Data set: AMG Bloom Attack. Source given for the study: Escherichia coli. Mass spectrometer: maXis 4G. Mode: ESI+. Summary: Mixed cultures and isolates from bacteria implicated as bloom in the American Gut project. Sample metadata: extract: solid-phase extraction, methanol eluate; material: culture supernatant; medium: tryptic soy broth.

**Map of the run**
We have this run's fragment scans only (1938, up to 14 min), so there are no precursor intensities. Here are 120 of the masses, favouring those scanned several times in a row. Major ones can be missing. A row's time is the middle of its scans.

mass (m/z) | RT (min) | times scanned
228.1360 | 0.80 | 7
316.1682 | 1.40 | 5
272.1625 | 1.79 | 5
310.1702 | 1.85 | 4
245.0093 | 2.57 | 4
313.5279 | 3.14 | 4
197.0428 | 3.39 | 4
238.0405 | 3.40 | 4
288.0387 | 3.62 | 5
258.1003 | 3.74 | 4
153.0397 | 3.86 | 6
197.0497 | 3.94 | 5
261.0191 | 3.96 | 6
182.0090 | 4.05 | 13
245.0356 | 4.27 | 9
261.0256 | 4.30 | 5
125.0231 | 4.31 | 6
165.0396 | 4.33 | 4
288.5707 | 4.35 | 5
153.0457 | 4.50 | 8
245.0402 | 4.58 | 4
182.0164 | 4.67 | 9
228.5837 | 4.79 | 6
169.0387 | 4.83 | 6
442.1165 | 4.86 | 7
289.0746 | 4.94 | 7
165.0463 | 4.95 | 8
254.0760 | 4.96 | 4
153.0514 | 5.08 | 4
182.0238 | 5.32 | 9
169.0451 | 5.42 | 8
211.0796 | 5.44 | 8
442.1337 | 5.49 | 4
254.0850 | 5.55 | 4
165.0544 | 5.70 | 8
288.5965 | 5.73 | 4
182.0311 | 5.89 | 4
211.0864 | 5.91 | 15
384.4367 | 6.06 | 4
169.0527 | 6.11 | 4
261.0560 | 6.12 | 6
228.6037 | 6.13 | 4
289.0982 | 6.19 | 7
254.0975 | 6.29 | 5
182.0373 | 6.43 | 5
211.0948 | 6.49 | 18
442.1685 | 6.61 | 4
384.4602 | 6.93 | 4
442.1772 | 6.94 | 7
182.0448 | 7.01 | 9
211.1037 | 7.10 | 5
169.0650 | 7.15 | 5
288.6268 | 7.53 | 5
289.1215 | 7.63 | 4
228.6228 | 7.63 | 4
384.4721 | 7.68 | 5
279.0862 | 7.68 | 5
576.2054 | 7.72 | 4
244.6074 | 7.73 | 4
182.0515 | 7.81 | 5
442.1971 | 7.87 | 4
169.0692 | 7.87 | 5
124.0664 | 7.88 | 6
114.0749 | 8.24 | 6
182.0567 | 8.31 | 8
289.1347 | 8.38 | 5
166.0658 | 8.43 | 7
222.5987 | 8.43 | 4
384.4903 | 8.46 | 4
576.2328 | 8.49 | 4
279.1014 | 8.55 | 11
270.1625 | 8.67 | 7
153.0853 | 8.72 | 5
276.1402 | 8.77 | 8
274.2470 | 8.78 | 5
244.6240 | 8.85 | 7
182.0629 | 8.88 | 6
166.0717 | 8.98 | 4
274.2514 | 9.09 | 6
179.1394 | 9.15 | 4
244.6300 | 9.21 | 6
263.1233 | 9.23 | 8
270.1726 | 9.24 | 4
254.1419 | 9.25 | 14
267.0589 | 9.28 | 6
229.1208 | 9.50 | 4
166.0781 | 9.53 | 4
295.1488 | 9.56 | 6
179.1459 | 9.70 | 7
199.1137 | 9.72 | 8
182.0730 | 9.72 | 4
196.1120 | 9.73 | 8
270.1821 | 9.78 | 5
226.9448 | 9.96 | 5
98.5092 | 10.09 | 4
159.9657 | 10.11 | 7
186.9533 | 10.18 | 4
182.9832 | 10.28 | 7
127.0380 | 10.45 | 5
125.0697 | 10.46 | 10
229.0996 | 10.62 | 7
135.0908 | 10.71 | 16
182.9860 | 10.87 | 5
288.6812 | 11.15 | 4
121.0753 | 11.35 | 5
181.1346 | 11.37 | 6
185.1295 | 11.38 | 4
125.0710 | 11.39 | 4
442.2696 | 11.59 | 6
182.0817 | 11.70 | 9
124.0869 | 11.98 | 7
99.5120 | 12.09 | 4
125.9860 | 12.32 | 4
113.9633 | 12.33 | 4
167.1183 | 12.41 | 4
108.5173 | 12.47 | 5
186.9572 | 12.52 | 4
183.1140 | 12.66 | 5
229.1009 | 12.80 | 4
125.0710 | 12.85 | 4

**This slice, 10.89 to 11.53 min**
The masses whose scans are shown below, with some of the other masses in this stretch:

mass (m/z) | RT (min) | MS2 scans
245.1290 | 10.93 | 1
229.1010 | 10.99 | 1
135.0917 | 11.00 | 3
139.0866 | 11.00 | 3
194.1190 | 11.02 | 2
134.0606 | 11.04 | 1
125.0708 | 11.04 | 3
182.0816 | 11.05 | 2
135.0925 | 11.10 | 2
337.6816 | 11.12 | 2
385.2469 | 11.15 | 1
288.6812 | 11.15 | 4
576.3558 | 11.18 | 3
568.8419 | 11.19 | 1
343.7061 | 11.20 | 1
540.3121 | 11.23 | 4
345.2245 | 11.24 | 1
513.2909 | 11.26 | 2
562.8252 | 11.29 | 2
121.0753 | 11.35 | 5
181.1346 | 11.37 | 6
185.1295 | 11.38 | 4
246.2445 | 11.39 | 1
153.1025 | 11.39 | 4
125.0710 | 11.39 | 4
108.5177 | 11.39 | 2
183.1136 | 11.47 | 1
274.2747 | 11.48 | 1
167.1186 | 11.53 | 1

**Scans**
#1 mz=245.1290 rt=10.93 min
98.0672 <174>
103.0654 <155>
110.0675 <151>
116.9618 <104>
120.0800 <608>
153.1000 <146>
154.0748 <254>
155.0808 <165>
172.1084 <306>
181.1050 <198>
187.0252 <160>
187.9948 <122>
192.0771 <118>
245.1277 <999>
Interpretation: Tentatively cyclo(L-Phe-D-Pro), O=C1NC(Cc2ccccc2)C(=O)N2CCCC12 or a related isomer (C14H16N2O2, [M+H]+).

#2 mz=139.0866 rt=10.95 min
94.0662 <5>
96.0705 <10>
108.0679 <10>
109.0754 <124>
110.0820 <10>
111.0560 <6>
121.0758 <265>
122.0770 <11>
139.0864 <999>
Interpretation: Likely formula C7H10N2O ([M+H]+, ion C7H11N2O+).
Possible structures for C7H10N2O [M+H]+ (probability): 2-(3-methylpyrazin-2-yl)ethanol, Cc1nccnc1CCO, p=0.16; 2-(6-methylpyrazin-2-yl)ethanol, Cc1cncc(CCO)n1, p=0.16; 2-(5-methylpyrazin-2-yl)ethanol, Cc1cnc(CCO)cn1, p=0.05; 3-(2-methyl-1H-imidazol-5-yl)prop-2-en-1-ol, Cc1ncc(C=CCO)[nH]1, p=0.03; not listed, p=0.60
Assigned peaks: m/z 109.0754 C6H9N2+ loss of CH2O; m/z 121.0758 C7H9N2+ loss of H2O; m/z 139.0864 precursor

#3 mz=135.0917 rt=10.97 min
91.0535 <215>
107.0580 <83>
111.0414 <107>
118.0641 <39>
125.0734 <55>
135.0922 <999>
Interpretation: Likely formula C8H10N2 ([M+H]+, ion C8H11N2+).
Assigned peaks: m/z 91.0535 C7H7+ loss of CH4N2; m/z 118.0641 C8H8N+ loss of NH3; m/z 135.0922 precursor

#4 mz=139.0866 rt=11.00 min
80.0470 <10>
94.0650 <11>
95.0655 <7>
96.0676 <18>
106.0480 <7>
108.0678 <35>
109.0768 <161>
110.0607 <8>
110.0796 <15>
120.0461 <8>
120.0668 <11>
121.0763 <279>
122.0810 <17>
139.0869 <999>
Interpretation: Composition C7H11N2O+; not identified further.
Assigned peaks: m/z 109.0768 C6H9N2+ loss of CH2O; m/z 121.0763 C7H9N2+ loss of H2O; m/z 139.0869 precursor

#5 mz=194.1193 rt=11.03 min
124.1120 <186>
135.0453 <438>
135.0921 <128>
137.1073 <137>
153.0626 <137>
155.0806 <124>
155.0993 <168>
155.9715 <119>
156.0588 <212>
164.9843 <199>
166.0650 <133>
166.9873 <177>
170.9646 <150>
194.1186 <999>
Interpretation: Best ion formula, uncertain: C11H16NO2+. A better scan would help confirm this. Much of the strong signal is not assigned to this ion.

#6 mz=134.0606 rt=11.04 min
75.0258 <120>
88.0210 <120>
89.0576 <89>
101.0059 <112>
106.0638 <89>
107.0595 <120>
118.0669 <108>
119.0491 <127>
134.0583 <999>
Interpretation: Likely formula C8H7NO ([M+H]+, ion C8H8NO+).

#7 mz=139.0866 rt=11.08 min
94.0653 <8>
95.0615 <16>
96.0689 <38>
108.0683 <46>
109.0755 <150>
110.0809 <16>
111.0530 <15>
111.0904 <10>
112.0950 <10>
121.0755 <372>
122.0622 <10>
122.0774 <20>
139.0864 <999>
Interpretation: Composition C7H11N2O+; not identified further.
Assigned peaks: m/z 95.0615 C5H7N2+ loss of C2H4O; m/z 109.0755 C6H9N2+ loss of CH2O; m/z 121.0755 C7H9N2+ loss of H2O; m/z 139.0864 precursor

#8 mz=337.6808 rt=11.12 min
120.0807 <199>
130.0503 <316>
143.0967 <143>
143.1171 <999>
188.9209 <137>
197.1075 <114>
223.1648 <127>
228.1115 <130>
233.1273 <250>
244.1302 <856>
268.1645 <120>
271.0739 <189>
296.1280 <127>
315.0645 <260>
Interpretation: Small ions: 120.0807 C8H10N+. Often a marker: 120.0807 (phenylalanine immonium); isomers are possible.

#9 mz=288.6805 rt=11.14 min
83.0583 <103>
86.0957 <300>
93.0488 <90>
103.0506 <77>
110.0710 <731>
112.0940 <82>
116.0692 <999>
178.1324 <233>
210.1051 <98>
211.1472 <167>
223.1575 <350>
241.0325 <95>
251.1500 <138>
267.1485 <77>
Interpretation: Small ions: 86.0957 C5H12N+. Often a marker: 86.0957 (leucine or isoleucine immonium); isomers are possible.

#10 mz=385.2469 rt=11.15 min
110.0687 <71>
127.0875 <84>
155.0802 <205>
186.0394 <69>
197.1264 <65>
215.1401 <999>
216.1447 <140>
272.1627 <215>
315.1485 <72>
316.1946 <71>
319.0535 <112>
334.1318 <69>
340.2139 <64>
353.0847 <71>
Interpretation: Small ions: 127.0875 C6H11N2O+.

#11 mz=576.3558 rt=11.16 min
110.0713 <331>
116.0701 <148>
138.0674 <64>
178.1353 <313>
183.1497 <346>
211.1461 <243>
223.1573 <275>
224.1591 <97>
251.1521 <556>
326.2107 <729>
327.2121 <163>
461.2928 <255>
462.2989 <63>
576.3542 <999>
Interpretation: Likely formula C28H45N7O6 ([M+H]+, ion C28H46N7O6+).
Possible structures for C28H45N7O6 [M+H]+ (probability): CC(C)CC(NC(=O)C1CCCN1C(=O)C(CC(C)C)NC(=O)C(N)Cc1cnc[nH]1)C(=O)N1CCCC1C(=O)O, p=0.13; CCC(C)C(NC(=O)C1CCCN1C(=O)C(NC(=O)C(N)Cc1cnc[nH]1)C(C)CC)C(=O)N1CCCC1C(=O)O (in silico), p=0.04; CCC(C)C(NC(=O)C(N)Cc1cnc[nH]1)C(=O)N1CCCC1C(=O)NC(CC(C)C)C(=O)N1CCCC1C(=O)O (in silico), p=0.03; not listed, p=0.80
Assigned peaks: m/z 110.0713 C5H8N3+; m/z 116.0701 C5H10NO2+; m/z 183.1497 C10H19N2O+; m/z 211.1461 C16H19+; m/z 576.3542 precursor

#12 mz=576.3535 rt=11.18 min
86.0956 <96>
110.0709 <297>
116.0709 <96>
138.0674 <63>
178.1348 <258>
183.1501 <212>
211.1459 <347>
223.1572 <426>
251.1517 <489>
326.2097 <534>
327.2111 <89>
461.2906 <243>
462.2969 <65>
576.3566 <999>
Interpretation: Small ions: 116.0709 C5H10NO2+, 86.0956 C5H12N+. Often a marker: 86.0956 (leucine or isoleucine immonium); isomers are possible.

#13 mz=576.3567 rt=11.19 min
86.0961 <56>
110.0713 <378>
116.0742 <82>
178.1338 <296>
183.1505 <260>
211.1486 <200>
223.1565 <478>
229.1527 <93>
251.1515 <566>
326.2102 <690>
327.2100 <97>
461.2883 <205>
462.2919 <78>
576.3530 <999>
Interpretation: Likely formula C28H45N7O6 ([M+H]+, ion C28H46N7O6+).
Possible structures for C28H45N7O6 [M+H]+ (probability): CC(C)CC(NC(=O)C1CCCN1C(=O)C(CC(C)C)NC(=O)C(N)Cc1cnc[nH]1)C(=O)N1CCCC1C(=O)O, p=0.13; CCC(C)C(NC(=O)C1CCCN1C(=O)C(NC(=O)C(N)Cc1cnc[nH]1)C(C)CC)C(=O)N1CCCC1C(=O)O (in silico), p=0.04; CCC(C)C(NC(=O)C(N)Cc1cnc[nH]1)C(=O)N1CCCC1C(=O)NC(CC(C)C)C(=O)N1CCCC1C(=O)O (in silico), p=0.03; not listed, p=0.80
Assigned peaks: m/z 86.0961 C5H12N+; m/z 110.0713 C5H8N3+; m/z 178.1338 C10H16N3+; m/z 183.1505 C10H19N2O+; m/z 576.3530 precursor

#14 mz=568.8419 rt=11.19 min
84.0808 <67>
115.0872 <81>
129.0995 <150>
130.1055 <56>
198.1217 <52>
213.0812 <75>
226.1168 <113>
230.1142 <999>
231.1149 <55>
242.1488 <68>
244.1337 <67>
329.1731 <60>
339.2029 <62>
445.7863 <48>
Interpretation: Small ions: 115.0872 C5H11N2O+, 84.0808 C5H10N+.

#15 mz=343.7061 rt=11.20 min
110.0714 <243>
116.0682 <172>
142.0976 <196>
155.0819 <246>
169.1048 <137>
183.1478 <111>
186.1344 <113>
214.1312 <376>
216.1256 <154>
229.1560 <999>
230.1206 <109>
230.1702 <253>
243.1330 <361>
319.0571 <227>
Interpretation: No confident match or formula.

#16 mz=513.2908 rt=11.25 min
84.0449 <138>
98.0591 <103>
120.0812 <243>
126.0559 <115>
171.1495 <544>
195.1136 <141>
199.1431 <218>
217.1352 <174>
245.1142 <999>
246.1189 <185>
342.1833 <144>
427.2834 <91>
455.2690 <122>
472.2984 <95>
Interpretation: Small ions: 126.0559 C6H8NO2+, 120.0812 C8H10N+, 84.0449 C4H6NO+. Often a marker: 120.0812 (phenylalanine immonium); isomers are possible.

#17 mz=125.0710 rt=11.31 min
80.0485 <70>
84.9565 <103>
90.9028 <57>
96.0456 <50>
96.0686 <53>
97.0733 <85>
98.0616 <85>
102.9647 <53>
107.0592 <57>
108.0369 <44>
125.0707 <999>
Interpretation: Best ion formula, uncertain: C6H9N2O+.

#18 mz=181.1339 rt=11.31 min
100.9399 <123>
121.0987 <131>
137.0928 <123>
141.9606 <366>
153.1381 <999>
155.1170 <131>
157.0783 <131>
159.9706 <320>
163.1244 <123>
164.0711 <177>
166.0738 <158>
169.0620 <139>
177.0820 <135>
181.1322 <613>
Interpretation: Best ion formula, uncertain: C10H17N2O+.

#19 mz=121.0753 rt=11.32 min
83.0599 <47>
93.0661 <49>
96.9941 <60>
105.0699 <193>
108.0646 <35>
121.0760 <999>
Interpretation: Best ion formula, uncertain: C7H9N2+. May be an in-source fragment.

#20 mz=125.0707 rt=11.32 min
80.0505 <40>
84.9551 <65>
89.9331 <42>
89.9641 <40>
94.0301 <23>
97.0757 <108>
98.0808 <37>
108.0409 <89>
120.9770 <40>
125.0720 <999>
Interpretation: Best ion formula, uncertain: C6H9N2O+.

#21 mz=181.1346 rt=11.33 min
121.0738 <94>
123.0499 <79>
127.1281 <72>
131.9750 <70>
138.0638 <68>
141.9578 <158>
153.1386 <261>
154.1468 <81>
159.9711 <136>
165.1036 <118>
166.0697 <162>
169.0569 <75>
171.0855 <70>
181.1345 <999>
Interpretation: Best ion formula, uncertain: C10H17N2O+. A better scan would help confirm this.

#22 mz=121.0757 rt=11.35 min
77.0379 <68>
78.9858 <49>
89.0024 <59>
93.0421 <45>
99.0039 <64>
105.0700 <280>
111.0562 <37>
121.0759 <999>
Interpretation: Best ion formula, uncertain: C7H9N2+.

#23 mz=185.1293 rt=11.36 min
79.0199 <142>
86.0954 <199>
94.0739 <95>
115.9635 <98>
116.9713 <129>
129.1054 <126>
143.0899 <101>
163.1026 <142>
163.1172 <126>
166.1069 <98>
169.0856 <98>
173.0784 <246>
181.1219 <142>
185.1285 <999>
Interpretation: Best ion formula, uncertain: C9H17N2O2+. A better scan would help confirm this.

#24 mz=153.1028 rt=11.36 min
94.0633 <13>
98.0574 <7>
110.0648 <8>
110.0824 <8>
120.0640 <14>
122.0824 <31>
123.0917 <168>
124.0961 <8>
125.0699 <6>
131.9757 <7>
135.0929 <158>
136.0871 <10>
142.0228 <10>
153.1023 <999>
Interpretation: Composition C8H13N2O+; not identified further.
Assigned peaks: m/z 94.0633 C6H8N+ loss of C2H5NO; m/z 123.0917 C7H11N2+ loss of CH2O; m/z 135.0929 C8H11N2+ loss of H2O; m/z 153.1023 precursor

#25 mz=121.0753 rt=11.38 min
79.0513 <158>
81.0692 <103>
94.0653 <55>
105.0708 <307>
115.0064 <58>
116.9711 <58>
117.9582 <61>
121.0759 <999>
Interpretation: Best ion formula, uncertain: C7H9N2+. Another ion of the same compound would help confirm this.

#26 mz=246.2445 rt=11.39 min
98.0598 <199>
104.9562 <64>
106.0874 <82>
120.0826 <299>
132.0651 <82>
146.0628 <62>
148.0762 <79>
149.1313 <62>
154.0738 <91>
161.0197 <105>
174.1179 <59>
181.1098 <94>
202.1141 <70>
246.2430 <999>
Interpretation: Composition C14H32NO2+; not identified further. A better scan would help confirm this.

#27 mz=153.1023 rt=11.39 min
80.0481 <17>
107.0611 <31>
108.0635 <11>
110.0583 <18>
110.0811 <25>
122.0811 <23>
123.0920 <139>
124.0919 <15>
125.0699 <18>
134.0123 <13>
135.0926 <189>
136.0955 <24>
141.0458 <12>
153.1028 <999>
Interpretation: Likely formula C8H12N2O ([M+H]+, ion C8H13N2O+).
Assigned peaks: m/z 80.0481 C5H6N+ loss of C3H7NO; m/z 107.0611 C6H7N2+ loss of C2H6O; m/z 110.0583 C6H8NO+ loss of C2H5N; m/z 123.0920 C7H11N2+ loss of CH2O; m/z 125.0699 C6H9N2O+ loss of C2H4; m/z 135.0926 C8H11N2+ loss of H2O; m/z 153.1028 precursor

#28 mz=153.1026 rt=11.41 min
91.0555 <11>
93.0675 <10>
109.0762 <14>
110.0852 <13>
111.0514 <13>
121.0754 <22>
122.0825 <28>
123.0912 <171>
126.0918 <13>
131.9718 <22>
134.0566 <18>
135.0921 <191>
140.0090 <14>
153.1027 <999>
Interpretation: Composition C8H13N2O+; not identified further.
Assigned peaks: m/z 91.0555 C7H7+ loss of CH6N2O; m/z 109.0762 C6H9N2+ loss of C2H4O; m/z 121.0754 C7H9N2+ loss of CH4O; m/z 123.0912 C7H11N2+ loss of CH2O; m/z 126.0918 C7H12NO+ loss of HCN; m/z 135.0921 C8H11N2+ loss of H2O; m/z 153.1027 precursor

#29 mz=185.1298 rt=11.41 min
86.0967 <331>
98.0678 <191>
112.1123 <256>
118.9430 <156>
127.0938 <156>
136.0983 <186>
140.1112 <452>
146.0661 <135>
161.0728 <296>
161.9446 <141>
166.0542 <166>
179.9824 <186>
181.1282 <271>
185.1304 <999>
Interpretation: Small ions: 112.1123 C7H14N+, 86.0967 C5H12N+. Often a marker: 86.0967 (leucine or isoleucine immonium); isomers are possible.

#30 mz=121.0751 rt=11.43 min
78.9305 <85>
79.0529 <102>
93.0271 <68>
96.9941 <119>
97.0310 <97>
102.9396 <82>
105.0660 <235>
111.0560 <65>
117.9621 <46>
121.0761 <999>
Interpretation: Best ion formula, uncertain: C7H9N2+. Another ion of the same compound would help confirm this.

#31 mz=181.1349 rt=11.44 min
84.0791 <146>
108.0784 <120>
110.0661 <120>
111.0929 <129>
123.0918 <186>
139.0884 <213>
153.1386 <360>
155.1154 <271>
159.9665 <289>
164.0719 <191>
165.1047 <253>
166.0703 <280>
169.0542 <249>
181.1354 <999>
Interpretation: Neutral losses: CO to 153.1386, C3H6 to 139.0884. Small ions: 153.1386 C9H17N2+, 123.0918 C7H11N2+, 111.0929 C6H11N2+.

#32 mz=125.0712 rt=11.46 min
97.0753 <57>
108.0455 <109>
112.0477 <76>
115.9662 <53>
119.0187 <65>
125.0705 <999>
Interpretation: Likely formula C6H8N2O ([M+H]+, ion C6H9N2O+).

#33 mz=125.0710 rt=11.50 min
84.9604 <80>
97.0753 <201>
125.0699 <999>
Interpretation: Likely formula C6H8N2O ([M+H]+, ion C6H9N2O+). A better scan would help confirm this.
Assigned peaks: m/z 97.0753 C5H9N2+ loss of CO; m/z 125.0699 precursor

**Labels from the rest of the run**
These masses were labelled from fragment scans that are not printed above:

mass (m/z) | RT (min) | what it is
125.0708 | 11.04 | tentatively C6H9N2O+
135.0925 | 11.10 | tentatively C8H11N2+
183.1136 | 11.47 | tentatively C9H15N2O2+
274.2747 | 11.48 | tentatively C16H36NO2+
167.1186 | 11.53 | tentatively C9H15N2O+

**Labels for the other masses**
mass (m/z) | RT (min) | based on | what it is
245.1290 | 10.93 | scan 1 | tentatively cyclo(L-Phe-D-Pro) or an isomer, C14H16N2O2 [M+H]+
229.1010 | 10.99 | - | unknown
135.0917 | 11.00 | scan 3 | probably C8H10N2 [M+H]+
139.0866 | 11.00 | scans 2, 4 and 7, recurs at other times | probably C7H10N2O [M+H]+ (perhaps background, or a peak's tail)
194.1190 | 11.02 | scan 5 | tentatively C11H16NO2+ (the spectrum may be mixed)
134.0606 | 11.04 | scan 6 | probably C8H7NO [M+H]+
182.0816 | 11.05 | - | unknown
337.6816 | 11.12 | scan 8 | unknown
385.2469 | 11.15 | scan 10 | unknown
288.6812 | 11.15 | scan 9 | unknown
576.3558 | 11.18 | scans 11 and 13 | probably C28H45N7O6 [M+H]+
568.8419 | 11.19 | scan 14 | unknown
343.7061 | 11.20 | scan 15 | unknown
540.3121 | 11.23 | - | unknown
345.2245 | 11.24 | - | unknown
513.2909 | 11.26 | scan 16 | unknown
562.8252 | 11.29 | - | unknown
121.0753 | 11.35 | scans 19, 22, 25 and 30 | tentatively C7H9N2+
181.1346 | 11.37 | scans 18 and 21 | tentatively C10H17N2O+
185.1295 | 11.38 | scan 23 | tentatively C9H17N2O2+
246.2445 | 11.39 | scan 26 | probably C14H32NO2+
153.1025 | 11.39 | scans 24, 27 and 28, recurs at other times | probably C8H12N2O [M+H]+ (perhaps background, or a peak's tail)
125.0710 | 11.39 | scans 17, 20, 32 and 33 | probably C6H8N2O [M+H]+
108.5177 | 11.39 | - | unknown